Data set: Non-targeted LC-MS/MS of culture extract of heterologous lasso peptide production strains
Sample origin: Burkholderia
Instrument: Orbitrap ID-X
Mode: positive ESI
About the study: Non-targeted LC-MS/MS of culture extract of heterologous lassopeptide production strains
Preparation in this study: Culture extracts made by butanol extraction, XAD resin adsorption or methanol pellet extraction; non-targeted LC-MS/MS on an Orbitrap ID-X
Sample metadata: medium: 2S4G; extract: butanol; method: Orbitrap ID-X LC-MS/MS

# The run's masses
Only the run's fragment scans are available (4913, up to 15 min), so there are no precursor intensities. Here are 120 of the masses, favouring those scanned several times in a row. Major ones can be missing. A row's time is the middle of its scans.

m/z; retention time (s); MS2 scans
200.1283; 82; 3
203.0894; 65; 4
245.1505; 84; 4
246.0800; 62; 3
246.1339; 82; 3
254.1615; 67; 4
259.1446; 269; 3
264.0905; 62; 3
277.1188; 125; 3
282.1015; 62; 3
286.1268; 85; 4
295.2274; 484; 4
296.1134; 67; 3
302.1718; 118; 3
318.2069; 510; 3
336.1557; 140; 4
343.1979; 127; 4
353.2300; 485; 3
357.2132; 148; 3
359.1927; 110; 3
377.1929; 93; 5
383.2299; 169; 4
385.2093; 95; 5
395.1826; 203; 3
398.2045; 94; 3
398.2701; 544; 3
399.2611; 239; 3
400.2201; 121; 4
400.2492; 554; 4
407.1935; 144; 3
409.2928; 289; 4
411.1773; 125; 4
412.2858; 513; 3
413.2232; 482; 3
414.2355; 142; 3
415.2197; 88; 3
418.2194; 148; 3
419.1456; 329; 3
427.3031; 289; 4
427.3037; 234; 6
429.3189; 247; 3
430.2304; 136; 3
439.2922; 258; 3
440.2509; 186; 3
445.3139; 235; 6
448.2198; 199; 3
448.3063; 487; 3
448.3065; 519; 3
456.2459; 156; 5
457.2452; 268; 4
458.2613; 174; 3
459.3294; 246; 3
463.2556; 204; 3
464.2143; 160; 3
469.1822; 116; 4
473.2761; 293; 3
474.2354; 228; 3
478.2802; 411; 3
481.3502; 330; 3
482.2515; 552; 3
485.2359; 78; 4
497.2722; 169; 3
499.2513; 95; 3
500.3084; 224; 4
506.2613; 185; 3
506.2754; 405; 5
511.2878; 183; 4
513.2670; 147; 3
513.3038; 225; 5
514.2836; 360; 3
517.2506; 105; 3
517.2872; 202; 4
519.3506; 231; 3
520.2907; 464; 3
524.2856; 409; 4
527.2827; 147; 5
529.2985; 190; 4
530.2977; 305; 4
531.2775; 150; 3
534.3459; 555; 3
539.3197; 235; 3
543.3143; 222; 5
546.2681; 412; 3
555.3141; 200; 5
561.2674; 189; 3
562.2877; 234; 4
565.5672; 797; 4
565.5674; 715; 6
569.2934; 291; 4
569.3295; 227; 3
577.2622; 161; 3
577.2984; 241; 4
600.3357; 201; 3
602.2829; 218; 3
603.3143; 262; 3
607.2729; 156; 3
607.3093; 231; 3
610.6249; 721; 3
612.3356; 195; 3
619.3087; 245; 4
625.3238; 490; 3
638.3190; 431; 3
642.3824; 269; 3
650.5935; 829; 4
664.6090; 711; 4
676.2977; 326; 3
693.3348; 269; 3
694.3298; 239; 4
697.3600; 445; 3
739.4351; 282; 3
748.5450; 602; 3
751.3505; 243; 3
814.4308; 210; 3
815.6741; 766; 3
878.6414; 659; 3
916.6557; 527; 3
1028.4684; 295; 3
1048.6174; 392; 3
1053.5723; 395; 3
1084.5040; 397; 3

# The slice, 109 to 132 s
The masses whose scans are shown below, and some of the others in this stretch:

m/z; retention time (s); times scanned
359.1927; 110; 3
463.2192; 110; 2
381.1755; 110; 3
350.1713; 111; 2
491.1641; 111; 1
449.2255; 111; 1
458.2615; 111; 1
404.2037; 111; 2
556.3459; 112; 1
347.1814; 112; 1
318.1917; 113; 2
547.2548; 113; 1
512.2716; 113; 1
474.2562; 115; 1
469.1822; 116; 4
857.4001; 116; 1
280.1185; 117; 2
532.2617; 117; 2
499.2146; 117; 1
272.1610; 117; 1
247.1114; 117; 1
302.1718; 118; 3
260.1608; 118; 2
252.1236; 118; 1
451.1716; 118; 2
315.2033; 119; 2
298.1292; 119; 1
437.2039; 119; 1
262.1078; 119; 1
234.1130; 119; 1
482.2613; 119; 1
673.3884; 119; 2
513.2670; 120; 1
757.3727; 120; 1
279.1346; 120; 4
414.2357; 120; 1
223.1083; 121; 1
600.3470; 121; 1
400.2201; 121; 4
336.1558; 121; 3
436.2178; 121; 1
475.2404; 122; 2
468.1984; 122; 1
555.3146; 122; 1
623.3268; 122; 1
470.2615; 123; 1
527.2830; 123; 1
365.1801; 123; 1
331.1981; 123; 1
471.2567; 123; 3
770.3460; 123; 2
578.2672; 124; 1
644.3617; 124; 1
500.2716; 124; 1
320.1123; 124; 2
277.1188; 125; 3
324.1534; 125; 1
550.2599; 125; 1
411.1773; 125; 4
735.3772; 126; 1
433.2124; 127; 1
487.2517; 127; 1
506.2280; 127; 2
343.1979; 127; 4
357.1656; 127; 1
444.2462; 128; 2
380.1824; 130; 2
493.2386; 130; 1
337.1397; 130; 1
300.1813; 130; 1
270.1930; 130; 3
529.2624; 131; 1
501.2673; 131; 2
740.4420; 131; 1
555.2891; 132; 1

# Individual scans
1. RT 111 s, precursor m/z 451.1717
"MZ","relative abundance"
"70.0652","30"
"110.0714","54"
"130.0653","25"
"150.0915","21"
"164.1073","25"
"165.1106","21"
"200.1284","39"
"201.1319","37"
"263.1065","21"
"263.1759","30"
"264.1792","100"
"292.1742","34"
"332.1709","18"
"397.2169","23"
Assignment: Ion formula C21H27N2O9+; adduct and structure open. This ion alone may not settle the call.

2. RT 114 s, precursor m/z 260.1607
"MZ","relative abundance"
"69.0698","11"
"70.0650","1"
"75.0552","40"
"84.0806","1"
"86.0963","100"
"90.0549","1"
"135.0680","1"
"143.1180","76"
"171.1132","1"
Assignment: Ion C11H22N3O4+, likely [M+H]+ of C11H21N3O4; structure open. Estimated probability 0.98.
Fragment ions:
m/z 143.1180 C7H15N2O+ (loss of C4H7NO3)
m/z 86.0963 C5H12N+ (loss of C6H10N2O4)
m/z 75.0552 C2H7N2O+ (loss of C9H15NO3)
m/z 69.0698 C5H9+ (loss of C6H13N3O4)
Ranked candidates for C11H21N3O4 [M+H]+:
Gly-Ile-Ala, CCC(C)C(NC(=O)CN)C(=O)NC(C)C(=O)O: 0.22
Gly-Leu-Ala, CC(C)CC(NC(=O)CN)C(=O)NC(C)C(=O)O: 0.06
Gly-Ala-Ile, CCC(C)C(NC(=O)C(C)NC(=O)CN)C(=O)O: 0.05
other: 0.67

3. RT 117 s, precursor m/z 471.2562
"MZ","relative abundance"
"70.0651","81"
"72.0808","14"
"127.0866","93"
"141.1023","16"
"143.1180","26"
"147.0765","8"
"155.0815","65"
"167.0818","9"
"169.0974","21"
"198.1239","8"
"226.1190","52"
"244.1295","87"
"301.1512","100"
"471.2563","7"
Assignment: Ion C20H35N6O7+, likely [M+H]+ of C20H34N6O7; structure open. Estimated probability 0.92. Class: Polypeptides.
Fragment ions:
m/z 471.2563 precursor
m/z 301.1512 C12H21N4O5+ (loss of C8H14N2O2)
m/z 244.1295 C10H18N3O4+
m/z 226.1190 C10H16N3O3+
m/z 198.1239 C9H16N3O2+
m/z 169.0974 C8H13N2O2+
m/z 167.0818 C8H11N2O2+
m/z 155.0815 C7H11N2O2+
m/z 147.0765 C5H11N2O3+
m/z 143.1180 C7H15N2O+
m/z 141.1023 C7H13N2O+
m/z 127.0866 C6H11N2O+
m/z 72.0808 C4H10N+
m/z 70.0651 C4H8N+
Ranked candidates for C20H34N6O7 [M+H]+:
CC(N)C(=O)NC(C(=O)NCC(=O)N1CCCC1C(=O)NC(C)C(=O)NCC(=O)O)C(C)C (in silico): 0.11
other: 0.89

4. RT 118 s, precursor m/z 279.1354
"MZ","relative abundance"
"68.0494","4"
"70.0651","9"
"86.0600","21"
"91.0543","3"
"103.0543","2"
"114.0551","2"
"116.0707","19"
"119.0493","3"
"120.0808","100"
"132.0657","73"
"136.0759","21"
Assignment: [M+H]+ of C14H18N2O4; a weak lead is tyrosyl-proline, NC(Cc1ccc(O)cc1)C(=O)N1CCCC1C(=O)O or something close to it. Estimated probability 0.64. Class: Carboxylic acids and derivatives.
Fragment ions:
m/z 136.0759 C8H10NO+ (loss of C6H9NO3)
m/z 132.0657 C5H10NO3+ (loss of C9H9NO)
m/z 120.0808 C8H10N+ (loss of C6H9NO4)
m/z 116.0707 C5H10NO2+ (loss of C9H9NO2)
m/z 86.0600 C4H8NO+ (loss of C10H11NO3)
m/z 70.0651 C4H8N+
m/z 68.0494 C4H6N+

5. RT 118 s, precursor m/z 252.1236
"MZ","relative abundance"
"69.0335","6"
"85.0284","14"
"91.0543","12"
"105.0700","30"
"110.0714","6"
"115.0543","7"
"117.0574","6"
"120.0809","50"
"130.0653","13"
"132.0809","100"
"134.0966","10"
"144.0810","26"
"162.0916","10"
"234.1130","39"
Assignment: Ion formula C13H18NO4+; adduct and structure open. Estimated probability 1.00.
Fragment ions:
m/z 234.1130 C13H16NO3+ (loss of H2O)
m/z 162.0916 C10H12NO+ (loss of C3H6O3)
m/z 144.0810 C10H10N+ (loss of C3H8O4)
m/z 134.0966 C9H12N+ (loss of C4H6O4)
m/z 132.0809 C9H10N+ (loss of C4H8O4)
m/z 130.0653 C9H8N+ (loss of C4H10O4)
m/z 120.0809 C8H10N+ (loss of C5H8O4)
m/z 115.0543 C9H7+ (loss of C4H11NO4)
m/z 105.0700 C8H9+ (loss of C5H9NO4)
m/z 91.0543 C7H7+ (loss of C6H11NO4)
m/z 85.0284 C4H5O2+ (loss of C9H13NO2)
m/z 69.0335 C4H5O+ (loss of C9H13NO3)

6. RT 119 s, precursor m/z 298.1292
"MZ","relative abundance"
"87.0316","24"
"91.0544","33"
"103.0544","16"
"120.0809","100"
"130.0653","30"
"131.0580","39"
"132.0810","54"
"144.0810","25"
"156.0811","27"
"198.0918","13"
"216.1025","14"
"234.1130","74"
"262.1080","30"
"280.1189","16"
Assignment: Ion C14H20NO6+, likely [M+H]+ of C14H19NO6; structure open. Estimated probability 0.97. Class: Carboxylic acids and derivatives.
Fragment ions:
m/z 280.1189 C14H18NO5+ (loss of H2O)
m/z 262.1080 C14H16NO4+ (loss of 2 H2O)
m/z 234.1130 C13H16NO3+ (loss of CH2O2 + H2O)
m/z 216.1025 C13H14NO2+
m/z 198.0918 C13H12NO+
m/z 156.0811 C11H10N+
m/z 144.0810 C10H10N+ (loss of C4H10O6)
m/z 132.0810 C9H10N+ (loss of C5H10O6)
m/z 130.0653 C9H8N+ (loss of C5H12O6)
m/z 120.0809 C8H10N+ (loss of C6H10O6)
m/z 103.0544 C8H7+ (loss of C6H13NO6)
m/z 91.0544 C7H7+
Ranked candidates for C14H19NO6 [M+H]+:
O=C(O)C(Cc1ccccc1)NCC1(O)OCC(O)C1O: 0.28
O=CC(NC(Cc1ccccc1)C(=O)O)C(O)C(O)CO (in silico): 0.05
O=C(O)C(Cc1ccccc1)N=CC(O)C(O)C(O)CO (in silico): 0.03
other: 0.64

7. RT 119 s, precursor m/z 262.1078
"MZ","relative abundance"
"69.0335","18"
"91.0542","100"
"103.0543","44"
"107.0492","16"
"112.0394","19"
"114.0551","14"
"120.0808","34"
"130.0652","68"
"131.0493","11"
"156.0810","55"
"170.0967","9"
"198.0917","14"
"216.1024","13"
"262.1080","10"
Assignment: Elutes with scan 6, and the two masses fit one molecule, C14H19NO6, as [M+H]+ there and [M+H-2H2O]+ here. That would make the ion C14H16NO4+.
Fragment ions:
m/z 262.1080 precursor
m/z 216.1024 C13H14NO2+ (loss of CH2O2)
m/z 198.0917 C13H12NO+ (loss of CH2O2 + H2O)
m/z 170.0967 C12H12N+ (loss of C2H4O4)
m/z 156.0810 C11H10N+ (loss of C3H6O4)
m/z 131.0493 C9H7O+ (loss of C5H9NO3)
m/z 130.0652 C9H8N+ (loss of C5H8O4)
m/z 120.0808 C8H10N+ (loss of C6H6O4)
m/z 114.0551 C5H8NO2+ (loss of C9H8O2)
m/z 112.0394 C5H6NO2+ (loss of C9H10O2)
m/z 107.0492 C7H7O+ (loss of C7H9NO3)
m/z 103.0543 C8H7+ (loss of C6H9NO4)
m/z 91.0542 C7H7+ (loss of C7H9NO4)
m/z 69.0335 C4H5O+ (loss of C10H11NO3)

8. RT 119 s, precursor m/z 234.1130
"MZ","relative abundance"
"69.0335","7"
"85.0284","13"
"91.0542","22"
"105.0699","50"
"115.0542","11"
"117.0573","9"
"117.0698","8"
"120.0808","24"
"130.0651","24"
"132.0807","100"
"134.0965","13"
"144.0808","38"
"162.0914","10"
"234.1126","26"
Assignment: Ion formula C13H16NO3+; adduct and structure open. Estimated probability 1.00.
Fragment ions:
m/z 234.1126 precursor
m/z 162.0914 C10H12NO+ (loss of C3H4O2)
m/z 144.0808 C10H10N+ (loss of C3H6O3)
m/z 134.0965 C9H12N+ (loss of C4H4O3)
m/z 132.0807 C9H10N+ (loss of C4H6O3)
m/z 130.0651 C9H8N+ (loss of C4H8O3)
m/z 120.0808 C8H10N+ (loss of C5H6O3)
m/z 117.0698 C9H9+ (loss of C4H7NO3)
m/z 115.0542 C9H7+ (loss of C4H9NO3)
m/z 105.0699 C8H9+ (loss of C5H7NO3)
m/z 91.0542 C7H7+ (loss of C6H9NO3)
m/z 85.0284 C4H5O2+ (loss of C9H11NO)
m/z 69.0335 C4H5O+ (loss of C9H11NO2)

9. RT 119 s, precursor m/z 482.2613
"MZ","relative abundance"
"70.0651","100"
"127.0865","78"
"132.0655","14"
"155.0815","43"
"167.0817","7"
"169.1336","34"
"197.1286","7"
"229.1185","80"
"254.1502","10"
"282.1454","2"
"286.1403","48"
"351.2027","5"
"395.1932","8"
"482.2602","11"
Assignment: Ion C22H36N5O7+, likely [M+H]+ of C22H35N5O7; structure open. Estimated probability 1.00. Class: Polypeptides.
Fragment ions:
m/z 482.2602 precursor
m/z 395.1932 C18H27N4O6+ (loss of C4H9NO)
m/z 351.2027 C17H27N4O4+ (loss of C5H9NO3)
m/z 286.1403 C12H20N3O5+ (loss of C10H16N2O2)
m/z 254.1502 C12H20N3O3+
m/z 229.1185 C10H17N2O4+
m/z 197.1286 C10H17N2O2+
m/z 169.1336 C9H17N2O+
m/z 167.0817 C8H11N2O2+
m/z 155.0815 C7H11N2O2+
m/z 132.0655 C5H10NO3+
m/z 127.0865 C6H11N2O+
m/z 70.0651 C4H8N+
Ranked candidates for C22H35N5O7 [M+H]+:
CC(C)C(NC(=O)C1CCCN1)C(=O)NCC(=O)N1CCCC1C(=O)N1CC(O)CC1C(=O)O (in silico): 0.20
other: 0.80

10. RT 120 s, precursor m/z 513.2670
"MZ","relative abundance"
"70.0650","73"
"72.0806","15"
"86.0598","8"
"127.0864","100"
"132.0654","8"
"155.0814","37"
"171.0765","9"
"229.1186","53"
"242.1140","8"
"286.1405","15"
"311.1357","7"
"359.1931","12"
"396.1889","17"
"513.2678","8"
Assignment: Ion C22H37N6O8+, likely [M+H]+ of C22H36N6O8; structure open. Estimated probability 0.95.
Fragment ions:
m/z 513.2678 precursor
m/z 396.1889 C17H26N5O6+ (loss of C5H11NO2)
m/z 359.1931 C15H27N4O6+ (loss of C7H10N2O2)
m/z 311.1357 C13H19N4O5+
m/z 286.1405 C12H20N3O5+
m/z 242.1140 C10H16N3O4+
m/z 229.1186 C10H17N2O4+
m/z 171.0765 C7H11N2O3+
m/z 155.0814 C7H11N2O2+
m/z 132.0654 C5H10NO3+
m/z 127.0864 C6H11N2O+
m/z 86.0598 C4H8NO+
m/z 72.0806 C4H10N+
m/z 70.0650 C4H8N+

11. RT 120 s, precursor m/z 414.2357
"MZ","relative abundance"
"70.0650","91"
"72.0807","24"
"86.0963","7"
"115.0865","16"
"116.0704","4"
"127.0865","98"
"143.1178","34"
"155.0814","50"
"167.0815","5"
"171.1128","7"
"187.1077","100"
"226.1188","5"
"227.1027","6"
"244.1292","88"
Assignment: [M+H]+ of C18H31N5O6; a weak lead is CC(N)C(=O)NC(C(=O)NCC(=O)N1CCCC1C(=O)NC(C)C(=O)O)C(C)C or something close to it. Estimated probability 0.51. Class: Polypeptides.
Fragment ions:
m/z 244.1292 C10H18N3O4+ (loss of C8H14N2O2)
m/z 227.1027 C10H15N2O4+ (loss of C8H17N3O2)
m/z 226.1188 C10H16N3O3+ (loss of C8H16N2O3)
m/z 187.1077 C8H15N2O3+
m/z 171.1128 C8H15N2O2+
m/z 167.0815 C8H11N2O2+
m/z 155.0814 C7H11N2O2+
m/z 143.1178 C7H15N2O+
m/z 127.0865 C6H11N2O+
m/z 116.0704 C5H10NO2+
m/z 115.0865 C5H11N2O+
m/z 86.0963 C5H12N+
m/z 72.0807 C4H10N+
m/z 70.0650 C4H8N+
Ranked candidates for C18H31N5O6 [M+H]+:
CC(N)C(=O)NC(C(=O)NCC(=O)N1CCCC1C(=O)NC(C)C(=O)O)C(C)C: 0.39
CC(NC(=O)C1CCCN1C(=O)CNC(=O)C(C)NC(=O)C(N)C(C)C)C(=O)O (in silico): 0.03
other: 0.58

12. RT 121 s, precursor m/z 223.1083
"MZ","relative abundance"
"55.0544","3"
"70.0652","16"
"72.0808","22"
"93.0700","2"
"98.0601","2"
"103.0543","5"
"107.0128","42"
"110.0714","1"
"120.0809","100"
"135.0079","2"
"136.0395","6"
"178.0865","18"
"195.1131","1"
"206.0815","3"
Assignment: Tentative composition C11H15N2O3+. Estimated probability 0.67.
Fragment ions:
m/z 178.0865 C10H12NO2+ (loss of CH3NO)
m/z 136.0395 C7H6NO2+ (loss of C4H9NO)
m/z 120.0809 C8H10N+ (loss of C3H5NO3)
m/z 103.0543 C8H7+ (loss of C3H8N2O3)
m/z 72.0808 C4H10N+ (loss of C7H5NO3)
m/z 70.0652 C4H8N+ (loss of C7H7NO3)

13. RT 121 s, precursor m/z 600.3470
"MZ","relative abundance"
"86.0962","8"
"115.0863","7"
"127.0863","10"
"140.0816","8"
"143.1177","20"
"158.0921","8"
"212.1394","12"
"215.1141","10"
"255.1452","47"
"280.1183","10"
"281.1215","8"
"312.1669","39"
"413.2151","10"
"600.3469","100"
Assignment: Fragments with one fitting formula: 158.0921 C6H12N3O2+, 143.1177 C7H15N2O+, 140.0816 C6H10N3O+, 127.0863 C6H11N2O+, 115.0863 C5H11N2O+, 86.0962 C5H12N+. Possible markers: 86.0962 (leucine or isoleucine immonium). Candidate ion formulas, none certain: C25H46N9O8+, score 0.33. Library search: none.

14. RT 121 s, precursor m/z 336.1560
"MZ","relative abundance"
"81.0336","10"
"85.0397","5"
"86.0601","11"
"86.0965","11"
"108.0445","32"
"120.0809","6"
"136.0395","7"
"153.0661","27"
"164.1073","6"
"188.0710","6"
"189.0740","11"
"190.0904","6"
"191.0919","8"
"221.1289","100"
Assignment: Tentative composition C16H22N3O5+. Estimated probability 0.52.
Fragment ions:
m/z 221.1289 C12H17N2O2+ (loss of C4H5NO3)
m/z 191.0919 C8H15O5+ (loss of C8H7N3)
m/z 188.0710 C11H10NO2+ (loss of C5H12N2O3)
m/z 164.1073 C10H14NO+ (loss of C6H8N2O4)
m/z 153.0661 C7H9N2O2+ (loss of C9H13NO3)
m/z 136.0395 C7H6NO2+
m/z 120.0809 C8H10N+
m/z 108.0445 C6H6NO+
m/z 86.0965 C5H12N+
m/z 86.0601 C4H8NO+
m/z 85.0397 C3H5N2O+
m/z 81.0336 C5H5O+

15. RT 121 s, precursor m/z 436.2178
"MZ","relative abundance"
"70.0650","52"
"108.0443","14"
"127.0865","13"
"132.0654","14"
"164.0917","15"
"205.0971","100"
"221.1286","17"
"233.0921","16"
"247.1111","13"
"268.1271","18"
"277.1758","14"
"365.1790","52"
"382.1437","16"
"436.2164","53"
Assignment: Appears at about the same time as scan 11, and together they fit one molecule, C18H31N5O6, as [M+H]+ there and [M+Na]+ here. That would make the ion C18H31N5NaO6+.
Fragment ions:
m/z 436.2164 precursor
m/z 365.1790 C15H26N4NaO5+ (loss of C3H5NO)
m/z 277.1758 C12H25N2O5+ (loss of C6H6N3NaO)
m/z 268.1271 C10H19N3NaO4+ (loss of C8H12N2O2)
m/z 233.0921 C12H13N2O3+
m/z 221.1286 C12H17N2O2+
m/z 205.0971 C11H13N2O2+
m/z 132.0654 C5H10NO3+
m/z 127.0865 C6H11N2O+
m/z 108.0443 C6H6NO+
m/z 70.0650 C4H8N+
Ranked candidates for C18H31N5O6 [M+Na]+:
CC(N)C(=O)NC(C(=O)NCC(=O)N1CCCC1C(=O)NC(C)C(=O)O)C(C)C: 0.35
other: 0.65

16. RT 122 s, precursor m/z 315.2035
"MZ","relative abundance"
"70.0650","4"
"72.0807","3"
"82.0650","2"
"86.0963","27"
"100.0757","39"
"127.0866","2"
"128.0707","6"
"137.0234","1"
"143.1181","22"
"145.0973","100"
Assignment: Ion C14H27N4O4+, likely [M+H]+ of C14H26N4O4; structure open. Estimated probability 0.97. Class: Carboxylic acids and derivatives.
Fragment ions:
m/z 145.0973 C6H13N2O2+ (loss of C8H14N2O2)
m/z 143.1181 C7H15N2O+ (loss of C7H12N2O3)
m/z 128.0707 C6H10NO2+ (loss of C8H17N3O2)
m/z 100.0757 C5H10NO+
m/z 86.0963 C5H12N+
m/z 70.0650 C4H8N+

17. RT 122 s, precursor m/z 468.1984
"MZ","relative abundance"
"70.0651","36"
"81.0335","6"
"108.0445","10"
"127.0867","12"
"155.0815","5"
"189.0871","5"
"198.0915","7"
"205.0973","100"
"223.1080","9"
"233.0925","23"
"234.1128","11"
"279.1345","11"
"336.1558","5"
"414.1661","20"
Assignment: Tentative composition C21H30N3O9+. This scan alone may not settle the call. Estimated probability 0.71.
Fragment ions:
m/z 414.1661 C21H24N3O6+ (loss of 3 H2O)
m/z 336.1558 C16H22N3O5+ (loss of C5H8O4)
m/z 279.1345 C14H19N2O4+ (loss of C7H11NO5)
m/z 234.1128 C13H16NO3+
m/z 233.0925 C12H13N2O3+
m/z 223.1080 C11H15N2O3+
m/z 205.0973 C11H13N2O2+
m/z 198.0915 C13H12NO+
m/z 189.0871 C7H13N2O4+
m/z 155.0815 C7H11N2O2+
m/z 127.0867 C6H11N2O+
m/z 108.0445 C6H6NO+
m/z 81.0335 C5H5O+
m/z 70.0651 C4H8N+

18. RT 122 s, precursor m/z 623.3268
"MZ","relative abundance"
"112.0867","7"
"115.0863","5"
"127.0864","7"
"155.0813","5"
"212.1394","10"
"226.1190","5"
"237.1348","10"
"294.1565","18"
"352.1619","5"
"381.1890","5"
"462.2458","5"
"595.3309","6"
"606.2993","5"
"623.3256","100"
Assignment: Ion formula C26H43N10O8+; adduct and structure open. Estimated probability 0.97. Class: Carboxylic acids and derivatives.
Fragment ions:
m/z 623.3256 precursor
m/z 606.2993 C26H40N9O8+ (loss of NH3)
m/z 595.3309 C25H43N10O7+ (loss of CO)
m/z 462.2458 C21H32N7O5+ (loss of C5H11N3O3)
m/z 381.1890 C16H25N6O5+
m/z 352.1619 C15H22N5O5+
m/z 294.1565 C13H20N5O3+
m/z 237.1348 C11H17N4O2+
m/z 226.1190 C10H16N3O3+
m/z 212.1394 C10H18N3O2+
m/z 155.0813 C7H11N2O2+
m/z 127.0864 C6H11N2O+
m/z 115.0863 C5H11N2O+
m/z 112.0867 C5H10N3+

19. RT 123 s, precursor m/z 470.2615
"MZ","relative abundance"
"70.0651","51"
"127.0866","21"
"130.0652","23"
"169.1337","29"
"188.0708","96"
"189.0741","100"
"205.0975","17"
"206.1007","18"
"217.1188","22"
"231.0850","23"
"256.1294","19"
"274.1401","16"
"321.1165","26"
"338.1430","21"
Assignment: Ion C21H36N5O7+, likely [M+H]+ of C21H35N5O7; structure open. Estimated probability 0.89. Class: Polypeptides. This scan alone may not settle the call.
Fragment ions:
m/z 274.1401 C11H20N3O5+ (loss of C10H16N2O2)
m/z 256.1294 C11H18N3O4+
m/z 231.0850 C8H13N3O5+•
m/z 217.1188 C9H17N2O4+
m/z 205.0975 C11H13N2O2+
m/z 188.0708 C11H10NO2+
m/z 169.1337 C9H17N2O+
m/z 130.0652 C9H8N+
m/z 127.0866 C6H11N2O+
m/z 70.0651 C4H8N+
Ranked candidates for C21H35N5O7 [M+H]+:
CC(C)C(NC(=O)C1CCCN1)C(=O)NCC(=O)N1CCCC1C(=O)NC(C(=O)O)C(C)O (in silico): 0.10
other: 0.90

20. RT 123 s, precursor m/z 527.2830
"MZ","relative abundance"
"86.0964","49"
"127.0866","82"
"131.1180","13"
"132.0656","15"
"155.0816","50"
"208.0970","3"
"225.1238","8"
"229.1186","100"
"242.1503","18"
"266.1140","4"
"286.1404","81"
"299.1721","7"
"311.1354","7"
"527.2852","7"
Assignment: Ion C23H39N6O8+, likely [M+H]+ of C23H38N6O8; structure open. Estimated probability 0.93. Class: Polypeptides.
Fragment ions:
m/z 527.2852 precursor
m/z 311.1354 C13H19N4O5+
m/z 299.1721 C13H23N4O4+
m/z 286.1404 C12H20N3O5+
m/z 242.1503 C11H20N3O3+
m/z 229.1186 C10H17N2O4+
m/z 225.1238 C11H17N2O3+
m/z 155.0816 C7H11N2O2+
m/z 132.0656 C5H10NO3+
m/z 131.1180 C6H15N2O+
m/z 127.0866 C6H11N2O+
m/z 86.0964 C5H12N+
Ranked candidates for C23H38N6O8 [M+H]+:
CC(C)CC(NC(=O)CN)C(=O)NC(C)C(=O)NCC(=O)N1CCCC1C(=O)N1C(O)CCC1C(=O)O: 0.09
CC(C)CC(NC(=O)CN)C(=O)NC(C)C(=O)NCC(=O)N1CCCC1C(=O)N1CC(O)CC1C(=O)O (in silico): 0.05
other: 0.86

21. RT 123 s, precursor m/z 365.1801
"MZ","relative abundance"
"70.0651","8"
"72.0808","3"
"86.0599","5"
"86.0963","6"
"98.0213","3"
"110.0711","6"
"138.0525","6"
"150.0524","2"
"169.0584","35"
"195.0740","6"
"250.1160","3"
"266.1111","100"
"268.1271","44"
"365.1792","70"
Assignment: Ion C15H26N4NaO5+, likely [M+Na]+ of C15H26N4O5; structure open. Estimated probability 0.73.
Fragment ions:
m/z 365.1792 precursor
m/z 268.1271 C10H19N3NaO4+ (loss of C5H7NO)
m/z 266.1111 C10H17N3NaO4+ (loss of C5H9NO)
m/z 195.0740 C7H12N2NaO3+ (loss of C8H14N2O2)
m/z 169.0584 C5H10N2NaO3+ (loss of C10H16N2O2)
m/z 138.0525 C5H9NNaO2+
m/z 110.0711 C5H8N3+
m/z 86.0963 C5H12N+
m/z 86.0599 C4H8NO+
m/z 70.0651 C4H8N+

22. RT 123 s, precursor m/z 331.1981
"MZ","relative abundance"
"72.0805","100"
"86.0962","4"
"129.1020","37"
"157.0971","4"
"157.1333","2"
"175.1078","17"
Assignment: Ion C14H27N4O5+, likely [M+H]+ of C14H26N4O5; structure open. Estimated probability 0.99.
Fragment ions:
m/z 175.1078 C7H15N2O3+ (loss of C7H12N2O2)
m/z 129.1020 C6H13N2O+
m/z 72.0805 C4H10N+

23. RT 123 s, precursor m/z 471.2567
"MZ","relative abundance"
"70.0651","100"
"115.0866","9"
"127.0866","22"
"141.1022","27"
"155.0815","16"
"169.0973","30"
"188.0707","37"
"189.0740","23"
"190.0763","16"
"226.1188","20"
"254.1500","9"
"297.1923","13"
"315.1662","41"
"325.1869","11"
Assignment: Ion C20H35N6O7+, likely [M+H]+ of C20H34N6O7; structure open. Estimated probability 0.88. Class: Polypeptides.
Fragment ions:
m/z 325.1869 C15H25N4O4+ (loss of C5H10N2O3)
m/z 315.1662 C13H23N4O5+ (loss of C7H12N2O2)
m/z 297.1923 C14H25N4O3+ (loss of C6H10N2O4)
m/z 254.1500 C12H20N3O3+
m/z 226.1188 C10H16N3O3+
m/z 188.0707 C11H10NO2+
m/z 169.0973 C8H13N2O2+
m/z 155.0815 C7H11N2O2+
m/z 141.1022 C7H13N2O+
m/z 127.0866 C6H11N2O+
m/z 115.0866 C5H11N2O+
m/z 70.0651 C4H8N+

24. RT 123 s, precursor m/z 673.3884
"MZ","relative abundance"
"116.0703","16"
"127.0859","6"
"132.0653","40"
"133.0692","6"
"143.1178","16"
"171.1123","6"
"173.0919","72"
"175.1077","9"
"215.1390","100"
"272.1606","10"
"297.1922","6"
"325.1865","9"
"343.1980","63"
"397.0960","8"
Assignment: Fragments with one fitting formula: 173.0919 C7H13N2O3+, 143.1178 C7H15N2O+, 132.0653 C5H10NO3+, 116.0703 C5H10NO2+. No confident formula. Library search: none.

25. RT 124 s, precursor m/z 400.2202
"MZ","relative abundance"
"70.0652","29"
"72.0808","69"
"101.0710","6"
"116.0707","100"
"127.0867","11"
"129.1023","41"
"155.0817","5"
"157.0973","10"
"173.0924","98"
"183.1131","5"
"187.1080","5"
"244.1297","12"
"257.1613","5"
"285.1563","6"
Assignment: Ion C17H30N5O6+, likely [M+H]+ of C17H29N5O6; structure open. Estimated probability 0.93. Class: Polypeptides.
Fragment ions:
m/z 285.1563 C12H21N4O4+ (loss of C5H9NO2)
m/z 257.1613 C11H21N4O3+ (loss of C6H9NO3)
m/z 244.1297 C10H18N3O4+ (loss of C7H12N2O2)
m/z 187.1080 C8H15N2O3+
m/z 183.1131 C9H15N2O2+
m/z 173.0924 C7H13N2O3+
m/z 157.0973 C7H13N2O2+
m/z 155.0817 C7H11N2O2+
m/z 129.1023 C6H13N2O+
m/z 127.0867 C6H11N2O+
m/z 116.0707 C5H10NO2+
m/z 101.0710 C4H9N2O+
m/z 72.0808 C4H10N+
m/z 70.0652 C4H8N+

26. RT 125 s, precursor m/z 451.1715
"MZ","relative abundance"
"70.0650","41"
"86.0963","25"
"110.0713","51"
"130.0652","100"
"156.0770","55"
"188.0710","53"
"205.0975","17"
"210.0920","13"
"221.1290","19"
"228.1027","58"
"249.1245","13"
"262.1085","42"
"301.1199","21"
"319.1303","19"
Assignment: Ion formula C21H27N2O9+; adduct and structure open. This ion alone may not settle the call. Estimated probability 0.96.
Fragment ions:
m/z 262.1085 C14H16NO4+ (loss of C7H11NO5)
m/z 228.1027 C14H14NO2+
m/z 221.1290 C12H17N2O2+
m/z 210.0920 C14H12NO+
m/z 205.0975 C11H13N2O2+
m/z 188.0710 C11H10NO2+
m/z 130.0652 C9H8N+
m/z 86.0963 C5H12N+
m/z 70.0650 C4H8N+

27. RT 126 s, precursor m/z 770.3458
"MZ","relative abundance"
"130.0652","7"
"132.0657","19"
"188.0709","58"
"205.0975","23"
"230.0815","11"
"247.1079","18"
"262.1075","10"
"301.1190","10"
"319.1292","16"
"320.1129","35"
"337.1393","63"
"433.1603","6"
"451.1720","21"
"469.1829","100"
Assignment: Fragments with one fitting formula: 132.0657 C5H10NO3+, 130.0652 C9H8N+. No confident formula. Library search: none.

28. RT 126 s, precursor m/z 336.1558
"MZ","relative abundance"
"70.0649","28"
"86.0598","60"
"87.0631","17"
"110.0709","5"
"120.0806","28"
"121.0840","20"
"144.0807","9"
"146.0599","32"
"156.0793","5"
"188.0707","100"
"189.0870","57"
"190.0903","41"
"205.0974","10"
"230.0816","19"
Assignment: Tentative composition C16H22N3O5+. Estimated probability 0.63. Class: Carboxylic acids and derivatives.
Fragment ions:
m/z 230.0816 C13H12NO3+ (loss of C3H10N2O2)
m/z 205.0974 C11H13N2O2+ (loss of C5H9NO3)
m/z 189.0870 C7H13N2O4+ (loss of C9H9NO)
m/z 188.0707 C11H10NO2+ (loss of C5H12N2O3)
m/z 146.0599 C9H8NO+ (loss of C7H14N2O4)
m/z 144.0807 C10H10N+ (loss of C6H12N2O5)
m/z 120.0806 C8H10N+
m/z 110.0709 C5H8N3+
m/z 86.0598 C4H8NO+
m/z 70.0649 C4H8N+

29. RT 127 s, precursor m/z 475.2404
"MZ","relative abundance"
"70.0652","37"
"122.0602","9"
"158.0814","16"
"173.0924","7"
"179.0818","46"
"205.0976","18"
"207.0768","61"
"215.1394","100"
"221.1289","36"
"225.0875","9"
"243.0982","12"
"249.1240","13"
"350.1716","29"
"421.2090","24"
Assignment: Precursor loses 3 H2O to 421.2090. Fragments with one fitting formula: 173.0924 C7H13N2O3+, 158.0814 C7H12NO3+, 122.0602 C7H8NO+, 70.0652 C4H8N+. Possible markers: 70.0652 (proline immonium). No confident formula. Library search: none.

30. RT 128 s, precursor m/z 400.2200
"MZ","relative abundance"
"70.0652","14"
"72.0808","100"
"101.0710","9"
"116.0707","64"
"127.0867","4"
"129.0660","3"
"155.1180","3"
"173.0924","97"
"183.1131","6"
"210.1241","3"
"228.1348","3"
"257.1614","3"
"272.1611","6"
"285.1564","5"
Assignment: Ion formula C17H30N5O6+; adduct and structure open. Estimated probability 0.93. Class: Polypeptides. Possibly formed in the source.
Fragment ions:
m/z 285.1564 C12H21N4O4+ (loss of C5H9NO2)
m/z 272.1611 C12H22N3O4+ (loss of C5H8N2O2)
m/z 183.1131 C9H15N2O2+
m/z 173.0924 C7H13N2O3+
m/z 127.0867 C6H11N2O+
m/z 116.0707 C5H10NO2+
m/z 101.0710 C4H9N2O+
m/z 72.0808 C4H10N+
m/z 70.0652 C4H8N+

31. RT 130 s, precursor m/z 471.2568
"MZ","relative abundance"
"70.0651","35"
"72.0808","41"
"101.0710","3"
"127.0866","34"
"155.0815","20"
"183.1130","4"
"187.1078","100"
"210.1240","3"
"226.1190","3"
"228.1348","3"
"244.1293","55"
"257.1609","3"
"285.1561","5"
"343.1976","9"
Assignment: Ion C20H35N6O7+, likely [M+H]+ of C20H34N6O7; structure open. Estimated probability 0.91. Class: Polypeptides.
Fragment ions:
m/z 343.1976 C15H27N4O5+ (loss of C5H8N2O2)
m/z 285.1561 C12H21N4O4+ (loss of C8H14N2O3)
m/z 244.1293 C10H18N3O4+
m/z 187.1078 C8H15N2O3+
m/z 155.0815 C7H11N2O2+
m/z 127.0866 C6H11N2O+
m/z 72.0808 C4H10N+
m/z 70.0651 C4H8N+

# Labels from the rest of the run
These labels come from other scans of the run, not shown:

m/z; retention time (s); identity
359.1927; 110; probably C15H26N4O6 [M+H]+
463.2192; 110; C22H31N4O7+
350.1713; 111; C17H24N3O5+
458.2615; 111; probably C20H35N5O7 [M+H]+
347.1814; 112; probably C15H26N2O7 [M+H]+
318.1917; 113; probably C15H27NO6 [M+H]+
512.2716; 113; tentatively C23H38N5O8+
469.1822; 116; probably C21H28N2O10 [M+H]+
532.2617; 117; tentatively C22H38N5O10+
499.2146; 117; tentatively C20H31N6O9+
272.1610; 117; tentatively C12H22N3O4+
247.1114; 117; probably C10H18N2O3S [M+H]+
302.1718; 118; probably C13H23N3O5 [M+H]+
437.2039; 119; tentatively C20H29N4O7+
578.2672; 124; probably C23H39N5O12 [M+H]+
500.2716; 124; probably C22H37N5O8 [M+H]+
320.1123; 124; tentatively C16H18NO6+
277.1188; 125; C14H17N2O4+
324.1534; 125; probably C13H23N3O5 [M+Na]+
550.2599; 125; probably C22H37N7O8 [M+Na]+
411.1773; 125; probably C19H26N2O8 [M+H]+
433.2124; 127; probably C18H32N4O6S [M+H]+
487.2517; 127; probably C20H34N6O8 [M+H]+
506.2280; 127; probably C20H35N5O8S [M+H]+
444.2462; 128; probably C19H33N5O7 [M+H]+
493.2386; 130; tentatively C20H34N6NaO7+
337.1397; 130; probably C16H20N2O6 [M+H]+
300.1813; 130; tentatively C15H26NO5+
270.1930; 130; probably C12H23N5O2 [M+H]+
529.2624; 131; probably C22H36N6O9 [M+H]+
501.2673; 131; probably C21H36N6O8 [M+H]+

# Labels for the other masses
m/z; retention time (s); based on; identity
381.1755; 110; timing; probably [M+Na]+ of the molecule that gives 359.1927 (C15H26N4O6)
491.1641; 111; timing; probably [M+Na]+ of the molecule that gives 469.1822 (C21H28N2O10)
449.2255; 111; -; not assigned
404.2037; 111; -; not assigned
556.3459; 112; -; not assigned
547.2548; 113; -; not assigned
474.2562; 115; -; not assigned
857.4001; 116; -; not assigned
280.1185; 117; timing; probably [M+H-H2O]+ of the molecule that gives 298.1292 (C14H19NO6)
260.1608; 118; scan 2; probably C11H21N3O4 [M+H]+
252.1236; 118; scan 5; C13H18NO4+
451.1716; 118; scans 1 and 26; probably C21H27N2O9+
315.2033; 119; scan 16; probably C14H26N4O4 [M+H]+
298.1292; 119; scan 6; probably C14H19NO6 [M+H]+
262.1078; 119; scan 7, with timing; probably [M+H-2H2O]+ of the molecule that gives 298.1292 (C14H19NO6)
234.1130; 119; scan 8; C13H16NO3+
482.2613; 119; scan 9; probably C22H35N5O7 [M+H]+
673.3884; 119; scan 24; not assigned
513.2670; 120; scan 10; probably C22H36N6O8 [M+H]+
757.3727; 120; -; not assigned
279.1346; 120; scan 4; tentatively tyrosyl-proline or an isomer, C14H18N2O4 [M+H]+
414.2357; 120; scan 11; tentatively CC(N)C(=O)NC(C(=O)NCC(=O)N1CCCC1C(=O)NC(C)C(=O)O)C(C)C or an isomer, C18H31N5O6 [M+H]+
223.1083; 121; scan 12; tentatively C11H15N2O3+
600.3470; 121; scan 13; not assigned
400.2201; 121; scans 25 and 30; probably C17H29N5O6 [M+H]+
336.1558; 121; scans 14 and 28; tentatively C16H22N3O5+
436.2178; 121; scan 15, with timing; probably [M+Na]+ of the molecule that gives 414.2357 (C18H31N5O6)
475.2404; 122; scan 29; not assigned
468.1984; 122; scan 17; tentatively C21H30N3O9+
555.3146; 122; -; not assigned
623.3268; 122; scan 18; C26H43N10O8+
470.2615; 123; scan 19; probably C21H35N5O7 [M+H]+
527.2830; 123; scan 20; probably C23H38N6O8 [M+H]+
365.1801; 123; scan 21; probably C15H26N4O5 [M+Na]+
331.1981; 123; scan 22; probably C14H26N4O5 [M+H]+
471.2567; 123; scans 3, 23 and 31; probably C20H34N6O7 [M+H]+
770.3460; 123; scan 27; not assigned
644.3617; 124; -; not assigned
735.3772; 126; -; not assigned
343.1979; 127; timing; probably [M+H]+ of the molecule that gives 365.1801 (C15H26N4O5)
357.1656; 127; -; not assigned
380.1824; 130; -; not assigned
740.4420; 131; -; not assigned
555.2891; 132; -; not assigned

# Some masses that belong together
- At 110 s, 2 masses probably come from one molecule, C15H26N4O6: 359.1927 [M+H]+ and 381.1755 [M+Na]+.
- At 116 s, 2 masses probably come from one molecule, C21H28N2O10: 469.1822 [M+H]+ and 491.1641 [M+Na]+.
- At 119 s, 3 masses probably come from one molecule, C14H19NO6: 298.1292 [M+H]+, 280.1185 [M+H-H2O]+ and 262.1078 [M+H-2H2O]+.
- At 120 s, 2 masses probably come from one molecule, tentatively CC(N)C(=O)NC(C(=O)NCC(=O)N1CCCC1C(=O)NC(C)C(=O)O)C(C)C or an isomer (C18H31N5O6): 414.2357 [M+H]+ and 436.2178 [M+Na]+.
- At 123 s, 2 masses probably come from one molecule, C15H26N4O5: 365.1801 [M+Na]+ and 343.1979 [M+H]+.